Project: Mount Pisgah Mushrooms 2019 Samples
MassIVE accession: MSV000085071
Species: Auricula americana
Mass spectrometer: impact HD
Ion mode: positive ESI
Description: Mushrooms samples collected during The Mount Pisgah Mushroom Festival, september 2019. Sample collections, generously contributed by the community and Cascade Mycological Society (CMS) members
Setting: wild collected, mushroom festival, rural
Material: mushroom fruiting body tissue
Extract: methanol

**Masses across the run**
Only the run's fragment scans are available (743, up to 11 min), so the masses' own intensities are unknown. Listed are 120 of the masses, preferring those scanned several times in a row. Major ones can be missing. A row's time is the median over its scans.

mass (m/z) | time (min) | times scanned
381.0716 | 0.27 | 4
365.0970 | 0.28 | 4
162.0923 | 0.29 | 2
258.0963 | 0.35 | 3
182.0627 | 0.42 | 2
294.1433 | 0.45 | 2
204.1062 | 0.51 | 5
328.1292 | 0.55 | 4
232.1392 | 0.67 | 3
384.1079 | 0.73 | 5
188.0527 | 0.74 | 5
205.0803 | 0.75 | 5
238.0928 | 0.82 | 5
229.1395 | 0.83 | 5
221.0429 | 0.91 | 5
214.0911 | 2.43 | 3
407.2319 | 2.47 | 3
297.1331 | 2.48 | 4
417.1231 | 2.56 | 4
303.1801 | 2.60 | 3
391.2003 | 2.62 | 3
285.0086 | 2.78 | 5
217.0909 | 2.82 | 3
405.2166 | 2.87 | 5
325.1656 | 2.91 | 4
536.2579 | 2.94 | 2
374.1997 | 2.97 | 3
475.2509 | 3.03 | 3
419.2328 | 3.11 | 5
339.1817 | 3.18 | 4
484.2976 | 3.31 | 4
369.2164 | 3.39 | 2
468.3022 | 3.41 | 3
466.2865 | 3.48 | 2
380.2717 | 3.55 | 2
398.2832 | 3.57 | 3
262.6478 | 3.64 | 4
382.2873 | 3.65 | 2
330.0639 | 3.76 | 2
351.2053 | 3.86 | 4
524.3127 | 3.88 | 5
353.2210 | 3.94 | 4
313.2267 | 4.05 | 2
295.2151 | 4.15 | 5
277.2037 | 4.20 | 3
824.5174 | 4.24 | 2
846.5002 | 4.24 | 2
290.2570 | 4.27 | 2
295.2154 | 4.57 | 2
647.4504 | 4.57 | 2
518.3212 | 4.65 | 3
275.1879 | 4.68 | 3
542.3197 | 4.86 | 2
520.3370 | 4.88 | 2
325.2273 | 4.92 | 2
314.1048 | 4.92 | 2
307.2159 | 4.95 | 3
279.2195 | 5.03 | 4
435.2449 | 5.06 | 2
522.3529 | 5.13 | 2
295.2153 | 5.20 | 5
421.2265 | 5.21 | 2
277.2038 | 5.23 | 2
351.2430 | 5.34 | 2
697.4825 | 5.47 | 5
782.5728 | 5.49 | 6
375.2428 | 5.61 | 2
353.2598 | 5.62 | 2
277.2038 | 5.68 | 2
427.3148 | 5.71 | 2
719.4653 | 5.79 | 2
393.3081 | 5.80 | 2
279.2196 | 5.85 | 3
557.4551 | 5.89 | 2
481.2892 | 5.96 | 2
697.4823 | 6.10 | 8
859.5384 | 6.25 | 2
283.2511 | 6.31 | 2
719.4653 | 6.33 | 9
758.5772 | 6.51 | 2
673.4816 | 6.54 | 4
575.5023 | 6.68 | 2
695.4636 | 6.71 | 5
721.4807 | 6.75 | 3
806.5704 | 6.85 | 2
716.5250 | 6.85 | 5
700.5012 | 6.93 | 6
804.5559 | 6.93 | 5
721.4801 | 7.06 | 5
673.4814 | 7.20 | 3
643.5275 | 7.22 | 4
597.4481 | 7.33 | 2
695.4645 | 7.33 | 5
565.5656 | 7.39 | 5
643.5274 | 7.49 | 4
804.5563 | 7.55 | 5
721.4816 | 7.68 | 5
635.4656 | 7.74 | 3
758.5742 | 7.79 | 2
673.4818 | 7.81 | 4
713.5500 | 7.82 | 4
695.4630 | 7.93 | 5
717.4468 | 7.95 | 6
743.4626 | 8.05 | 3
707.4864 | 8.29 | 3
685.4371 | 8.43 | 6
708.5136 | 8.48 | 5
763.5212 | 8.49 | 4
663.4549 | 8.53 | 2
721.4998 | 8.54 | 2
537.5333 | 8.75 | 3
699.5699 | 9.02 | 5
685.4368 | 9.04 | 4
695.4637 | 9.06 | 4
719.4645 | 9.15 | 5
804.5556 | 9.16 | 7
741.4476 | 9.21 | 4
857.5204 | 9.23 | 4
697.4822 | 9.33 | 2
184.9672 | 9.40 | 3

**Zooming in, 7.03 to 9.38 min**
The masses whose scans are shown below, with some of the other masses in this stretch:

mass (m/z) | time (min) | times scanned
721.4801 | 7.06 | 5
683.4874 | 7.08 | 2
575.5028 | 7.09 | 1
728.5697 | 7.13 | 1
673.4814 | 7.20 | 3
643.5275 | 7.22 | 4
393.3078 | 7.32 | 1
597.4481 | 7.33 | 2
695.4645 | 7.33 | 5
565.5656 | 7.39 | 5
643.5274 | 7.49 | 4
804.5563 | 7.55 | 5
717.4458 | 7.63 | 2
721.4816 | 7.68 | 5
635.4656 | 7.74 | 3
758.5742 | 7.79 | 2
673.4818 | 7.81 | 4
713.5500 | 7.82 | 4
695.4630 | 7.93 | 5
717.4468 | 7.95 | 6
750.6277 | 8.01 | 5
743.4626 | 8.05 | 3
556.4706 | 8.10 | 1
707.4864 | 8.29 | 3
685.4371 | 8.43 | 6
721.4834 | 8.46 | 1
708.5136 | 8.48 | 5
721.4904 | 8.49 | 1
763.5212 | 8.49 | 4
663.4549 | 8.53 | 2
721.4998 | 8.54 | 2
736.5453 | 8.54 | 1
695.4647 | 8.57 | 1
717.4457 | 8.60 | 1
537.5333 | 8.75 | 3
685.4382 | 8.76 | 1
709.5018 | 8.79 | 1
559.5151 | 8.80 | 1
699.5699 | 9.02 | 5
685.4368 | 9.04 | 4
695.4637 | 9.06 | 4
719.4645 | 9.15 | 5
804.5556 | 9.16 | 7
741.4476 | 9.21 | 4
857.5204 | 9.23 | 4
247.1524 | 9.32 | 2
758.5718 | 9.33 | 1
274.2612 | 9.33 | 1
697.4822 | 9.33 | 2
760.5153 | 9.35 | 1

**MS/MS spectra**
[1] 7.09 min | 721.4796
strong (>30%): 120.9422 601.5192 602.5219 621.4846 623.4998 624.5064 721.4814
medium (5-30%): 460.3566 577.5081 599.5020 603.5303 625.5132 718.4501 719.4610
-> Best ion formula, uncertain: C39H71NaO8P+.
Peak assignments: 460.3566 C29H48O4+•; 599.5020 C37H68NaO4+; 601.5192 C37H70NaO4+; 623.4998 C39H68NaO4+; 624.5064 C39H69NaO4+•; 625.5132 C39H70NaO4+; 721.4814 C39H71NaO8P+ precursor

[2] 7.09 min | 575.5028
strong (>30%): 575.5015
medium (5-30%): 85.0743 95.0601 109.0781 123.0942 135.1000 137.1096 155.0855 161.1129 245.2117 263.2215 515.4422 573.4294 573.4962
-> By mass alone: 155.0855 C12H11+, 95.0601 C5H7N2+.

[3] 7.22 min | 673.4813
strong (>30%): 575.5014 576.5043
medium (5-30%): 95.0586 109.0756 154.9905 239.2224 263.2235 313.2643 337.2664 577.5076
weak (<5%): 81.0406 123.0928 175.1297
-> C37H70O8P+; most likely C37H69O8P as [M+H]+. No structure assigned.
Peak assignments: 575.5014 C37H67O4+

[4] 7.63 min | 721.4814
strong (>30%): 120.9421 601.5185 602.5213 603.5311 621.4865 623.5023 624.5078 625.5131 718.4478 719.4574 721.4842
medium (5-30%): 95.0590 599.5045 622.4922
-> Losses from the precursor: H3PO4 to 623.5023.

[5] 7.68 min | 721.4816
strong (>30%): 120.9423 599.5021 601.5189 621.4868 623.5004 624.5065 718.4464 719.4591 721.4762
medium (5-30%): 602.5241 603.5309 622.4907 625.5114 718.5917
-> Best ion formula, uncertain: C39H71NaO8P+.

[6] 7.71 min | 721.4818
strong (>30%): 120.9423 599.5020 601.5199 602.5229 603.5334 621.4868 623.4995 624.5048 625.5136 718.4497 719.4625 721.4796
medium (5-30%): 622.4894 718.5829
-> Best ion formula, uncertain: C39H71NaO8P+.

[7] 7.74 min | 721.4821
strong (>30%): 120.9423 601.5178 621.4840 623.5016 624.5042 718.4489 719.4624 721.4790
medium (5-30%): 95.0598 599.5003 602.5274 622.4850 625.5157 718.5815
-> Best ion formula, uncertain: C39H71NaO8P+.
Peak assignments: 599.5003 C37H68NaO4+; 601.5178 C37H70NaO4+; 623.5016 C39H68NaO4+; 625.5157 C39H70NaO4+; 721.4790 C39H71NaO8P+ precursor

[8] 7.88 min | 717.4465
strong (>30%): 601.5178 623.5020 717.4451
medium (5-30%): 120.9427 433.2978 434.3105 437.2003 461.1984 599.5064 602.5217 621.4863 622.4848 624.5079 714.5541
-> Best ion formula, uncertain: C39H67NaO8P+. This scan alone may not settle the call. Some main peaks are unassigned, so the spectrum may be mixed.

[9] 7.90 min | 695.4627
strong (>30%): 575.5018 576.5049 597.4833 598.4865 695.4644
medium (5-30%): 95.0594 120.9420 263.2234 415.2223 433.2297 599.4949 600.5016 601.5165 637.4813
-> Likely the lipid PA 34:2 (C37H69O8P, [M+Na]+).

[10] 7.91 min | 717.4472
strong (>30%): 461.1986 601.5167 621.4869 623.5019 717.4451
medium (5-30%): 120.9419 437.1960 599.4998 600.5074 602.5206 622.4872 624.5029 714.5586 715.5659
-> Appears at about the same time as scan 9, and together they fit one molecule, C37H69O8P, as [M+Na]+ there and [M+2Na-H]+ here. Going by this scan only: Best ion formula, uncertain: C39H67NaO8P+. This scan alone may not settle the call. Some main peaks are unassigned, so the spectrum may be mixed.

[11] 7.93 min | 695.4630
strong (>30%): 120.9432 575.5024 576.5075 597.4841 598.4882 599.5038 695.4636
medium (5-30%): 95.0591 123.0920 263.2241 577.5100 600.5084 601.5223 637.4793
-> Likely the lipid PA 34:2 (C37H69O8P, [M+Na]+).
Peak assignments: 575.5024 C35H68NaO4+; 597.4841 C37H66NaO4+; 599.5038 C37H68NaO4+; 695.4636 C37H69NaO8P+ precursor

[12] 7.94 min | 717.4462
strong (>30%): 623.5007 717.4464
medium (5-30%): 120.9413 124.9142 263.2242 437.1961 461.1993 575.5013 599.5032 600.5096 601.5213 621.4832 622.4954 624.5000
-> Elutes with scan 9, and the two masses fit one molecule, C37H69O8P, as [M+Na]+ there and [M+2Na-H]+ here. From this scan alone: Best ion formula, uncertain: C39H67NaO8P+. This scan alone may not settle the call.

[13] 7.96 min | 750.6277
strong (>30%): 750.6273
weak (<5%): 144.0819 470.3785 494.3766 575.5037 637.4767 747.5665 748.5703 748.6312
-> Best ion formula, uncertain: C45H84NO7+. This scan alone may not settle the call.

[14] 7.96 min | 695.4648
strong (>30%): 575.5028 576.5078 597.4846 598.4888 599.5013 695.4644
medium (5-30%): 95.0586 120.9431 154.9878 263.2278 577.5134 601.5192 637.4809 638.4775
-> Likely the lipid PA 34:2 (C37H69O8P, [M+Na]+).
Peak assignments: 154.9878 C4H5NaO3P+; 575.5028 C35H68NaO4+; 597.4846 C37H66NaO4+; 599.5013 C37H68NaO4+; 695.4644 C37H69NaO8P+ precursor

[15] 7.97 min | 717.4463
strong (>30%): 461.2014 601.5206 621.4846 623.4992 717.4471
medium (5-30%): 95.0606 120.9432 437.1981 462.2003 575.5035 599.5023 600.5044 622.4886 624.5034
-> Elutes with scan 9, and the two masses fit one molecule, C37H69O8P, as [M+Na]+ there and [M+2Na-H]+ here. Going by this scan only: Best ion formula, uncertain: C39H67NaO8P+. This scan alone may not settle the call. Some main peaks are unassigned, so the spectrum may be mixed.

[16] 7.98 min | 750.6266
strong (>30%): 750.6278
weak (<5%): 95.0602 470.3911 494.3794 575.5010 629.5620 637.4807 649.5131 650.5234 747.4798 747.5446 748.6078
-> Best ion formula, uncertain: C45H84NO7+. This scan alone may not settle the call.

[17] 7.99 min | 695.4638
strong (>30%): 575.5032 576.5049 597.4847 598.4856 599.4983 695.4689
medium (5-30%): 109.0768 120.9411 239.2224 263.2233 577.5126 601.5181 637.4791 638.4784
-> Likely the lipid PA 34:2 (C37H69O8P, [M+Na]+).
Peak assignments: 575.5032 C35H68NaO4+; 597.4847 C37H66NaO4+; 599.4983 C37H68NaO4+

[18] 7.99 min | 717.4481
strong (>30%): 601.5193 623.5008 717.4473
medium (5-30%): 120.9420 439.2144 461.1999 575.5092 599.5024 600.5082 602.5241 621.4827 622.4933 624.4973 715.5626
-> Comes out with scan 9, and together they fit one molecule, C37H69O8P, as [M+Na]+ there and [M+2Na-H]+ here. From this scan alone: Best ion formula, uncertain: C39H67NaO8P+. This scan alone may not settle the call.

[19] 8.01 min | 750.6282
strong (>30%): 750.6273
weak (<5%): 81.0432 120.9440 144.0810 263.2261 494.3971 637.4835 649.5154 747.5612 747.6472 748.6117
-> Best ion formula, uncertain: C45H84NO7+. This scan alone may not settle the call.

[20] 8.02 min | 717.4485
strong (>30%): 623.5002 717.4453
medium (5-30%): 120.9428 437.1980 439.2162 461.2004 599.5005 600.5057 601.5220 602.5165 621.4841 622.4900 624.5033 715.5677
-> Elutes with scan 9, and the two masses fit one molecule, C37H69O8P, as [M+Na]+ there and [M+2Na-H]+ here. Without that clue: Best ion formula, uncertain: C39H67NaO8P+. This scan alone may not settle the call.

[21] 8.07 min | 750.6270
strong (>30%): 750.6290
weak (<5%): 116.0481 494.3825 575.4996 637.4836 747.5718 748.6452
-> Best ion formula, uncertain: C45H84NO7+.

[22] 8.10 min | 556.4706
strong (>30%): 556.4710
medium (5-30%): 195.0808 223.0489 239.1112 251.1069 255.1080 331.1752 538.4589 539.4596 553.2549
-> Best ion formula, uncertain: C36H62NO3+. This scan alone may not settle the call.

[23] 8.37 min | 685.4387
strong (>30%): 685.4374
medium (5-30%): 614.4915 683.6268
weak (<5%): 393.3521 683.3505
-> Best ion formula, uncertain: C42H63NaO4P+. Another ion of the same compound would help confirm this.

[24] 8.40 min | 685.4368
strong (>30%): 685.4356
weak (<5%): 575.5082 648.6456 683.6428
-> Best ion formula, uncertain: C42H63NaO4P+. Another ion of the same compound would help confirm this.

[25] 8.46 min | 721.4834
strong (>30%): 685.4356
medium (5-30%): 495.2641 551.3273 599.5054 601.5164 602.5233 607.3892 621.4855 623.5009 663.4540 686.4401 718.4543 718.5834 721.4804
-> Best ion formula, uncertain: C39H71NaO8P+. Some main peaks are unassigned, so the spectrum may be mixed.

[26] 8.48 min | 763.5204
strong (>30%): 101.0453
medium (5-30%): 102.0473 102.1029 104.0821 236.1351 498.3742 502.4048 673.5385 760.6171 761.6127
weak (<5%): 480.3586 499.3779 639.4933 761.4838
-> By mass alone: 104.0821 C3H10N3O+, 102.1029 C4H12N3+.

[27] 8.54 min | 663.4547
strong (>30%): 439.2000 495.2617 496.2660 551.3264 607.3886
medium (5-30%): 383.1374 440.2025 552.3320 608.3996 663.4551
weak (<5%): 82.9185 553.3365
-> Best ion formula, uncertain: C42H64O4P+. Another ion of the same compound would help confirm this.

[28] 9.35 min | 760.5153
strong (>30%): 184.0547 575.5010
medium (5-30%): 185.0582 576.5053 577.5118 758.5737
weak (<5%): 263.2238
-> phosphatidylserine; PS 34:2; C40H74NO10P; [M+H]+.
Peak assignments: 575.5010 C37H67O4+

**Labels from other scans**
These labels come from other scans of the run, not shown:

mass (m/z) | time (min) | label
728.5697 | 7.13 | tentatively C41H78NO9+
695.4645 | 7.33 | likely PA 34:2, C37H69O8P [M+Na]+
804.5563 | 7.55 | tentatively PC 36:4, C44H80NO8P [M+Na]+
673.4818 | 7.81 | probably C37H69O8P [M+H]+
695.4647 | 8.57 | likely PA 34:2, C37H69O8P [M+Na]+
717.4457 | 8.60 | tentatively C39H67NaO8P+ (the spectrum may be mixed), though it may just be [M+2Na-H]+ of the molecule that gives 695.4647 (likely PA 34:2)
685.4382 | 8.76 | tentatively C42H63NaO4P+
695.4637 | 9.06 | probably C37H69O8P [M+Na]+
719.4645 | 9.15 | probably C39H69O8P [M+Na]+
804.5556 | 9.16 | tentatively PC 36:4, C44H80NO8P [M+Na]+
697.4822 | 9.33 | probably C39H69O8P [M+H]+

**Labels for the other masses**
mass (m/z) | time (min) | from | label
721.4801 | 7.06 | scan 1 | tentatively C39H71NaO8P+
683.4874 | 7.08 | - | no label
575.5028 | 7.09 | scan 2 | no label
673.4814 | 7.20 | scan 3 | probably C37H69O8P [M+H]+
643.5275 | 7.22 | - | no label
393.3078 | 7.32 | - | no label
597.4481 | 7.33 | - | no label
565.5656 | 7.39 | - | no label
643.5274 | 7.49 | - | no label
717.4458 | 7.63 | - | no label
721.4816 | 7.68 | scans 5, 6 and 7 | tentatively C39H71NaO8P+
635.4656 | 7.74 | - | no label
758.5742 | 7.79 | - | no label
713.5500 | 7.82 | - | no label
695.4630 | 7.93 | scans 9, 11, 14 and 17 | likely PA 34:2, C37H69O8P [M+Na]+
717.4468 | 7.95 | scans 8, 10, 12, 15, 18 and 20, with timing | tentatively C39H67NaO8P+ (the spectrum may be mixed), though it may just be [M+2Na-H]+ of the molecule that gives 695.4630 (likely PA 34:2)
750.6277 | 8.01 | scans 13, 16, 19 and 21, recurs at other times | tentatively C45H84NO7+ (perhaps background, or a peak's tail)
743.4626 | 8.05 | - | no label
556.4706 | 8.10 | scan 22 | tentatively C36H62NO3+
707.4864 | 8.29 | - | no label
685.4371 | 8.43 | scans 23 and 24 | tentatively C42H63NaO4P+
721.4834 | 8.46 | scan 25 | tentatively C39H71NaO8P+ (the spectrum may be mixed)
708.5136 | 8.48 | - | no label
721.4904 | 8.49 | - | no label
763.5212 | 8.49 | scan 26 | no label
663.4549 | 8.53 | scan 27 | tentatively C42H64O4P+
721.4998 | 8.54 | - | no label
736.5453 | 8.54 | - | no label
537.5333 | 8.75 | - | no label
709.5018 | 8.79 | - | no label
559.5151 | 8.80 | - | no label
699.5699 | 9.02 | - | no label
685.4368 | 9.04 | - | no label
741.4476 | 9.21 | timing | probably [M+2Na-H]+ of the molecule that gives 719.4645 (C39H69O8P)
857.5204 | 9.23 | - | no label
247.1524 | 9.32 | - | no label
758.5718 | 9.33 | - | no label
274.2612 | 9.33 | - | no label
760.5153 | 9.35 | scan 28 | PS 34:2, C40H74NO10P [M+H]+

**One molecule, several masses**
- At 9.15 min, 2 masses probably come from one molecule, C39H69O8P: 719.4645 [M+Na]+ and 741.4476 [M+2Na-H]+.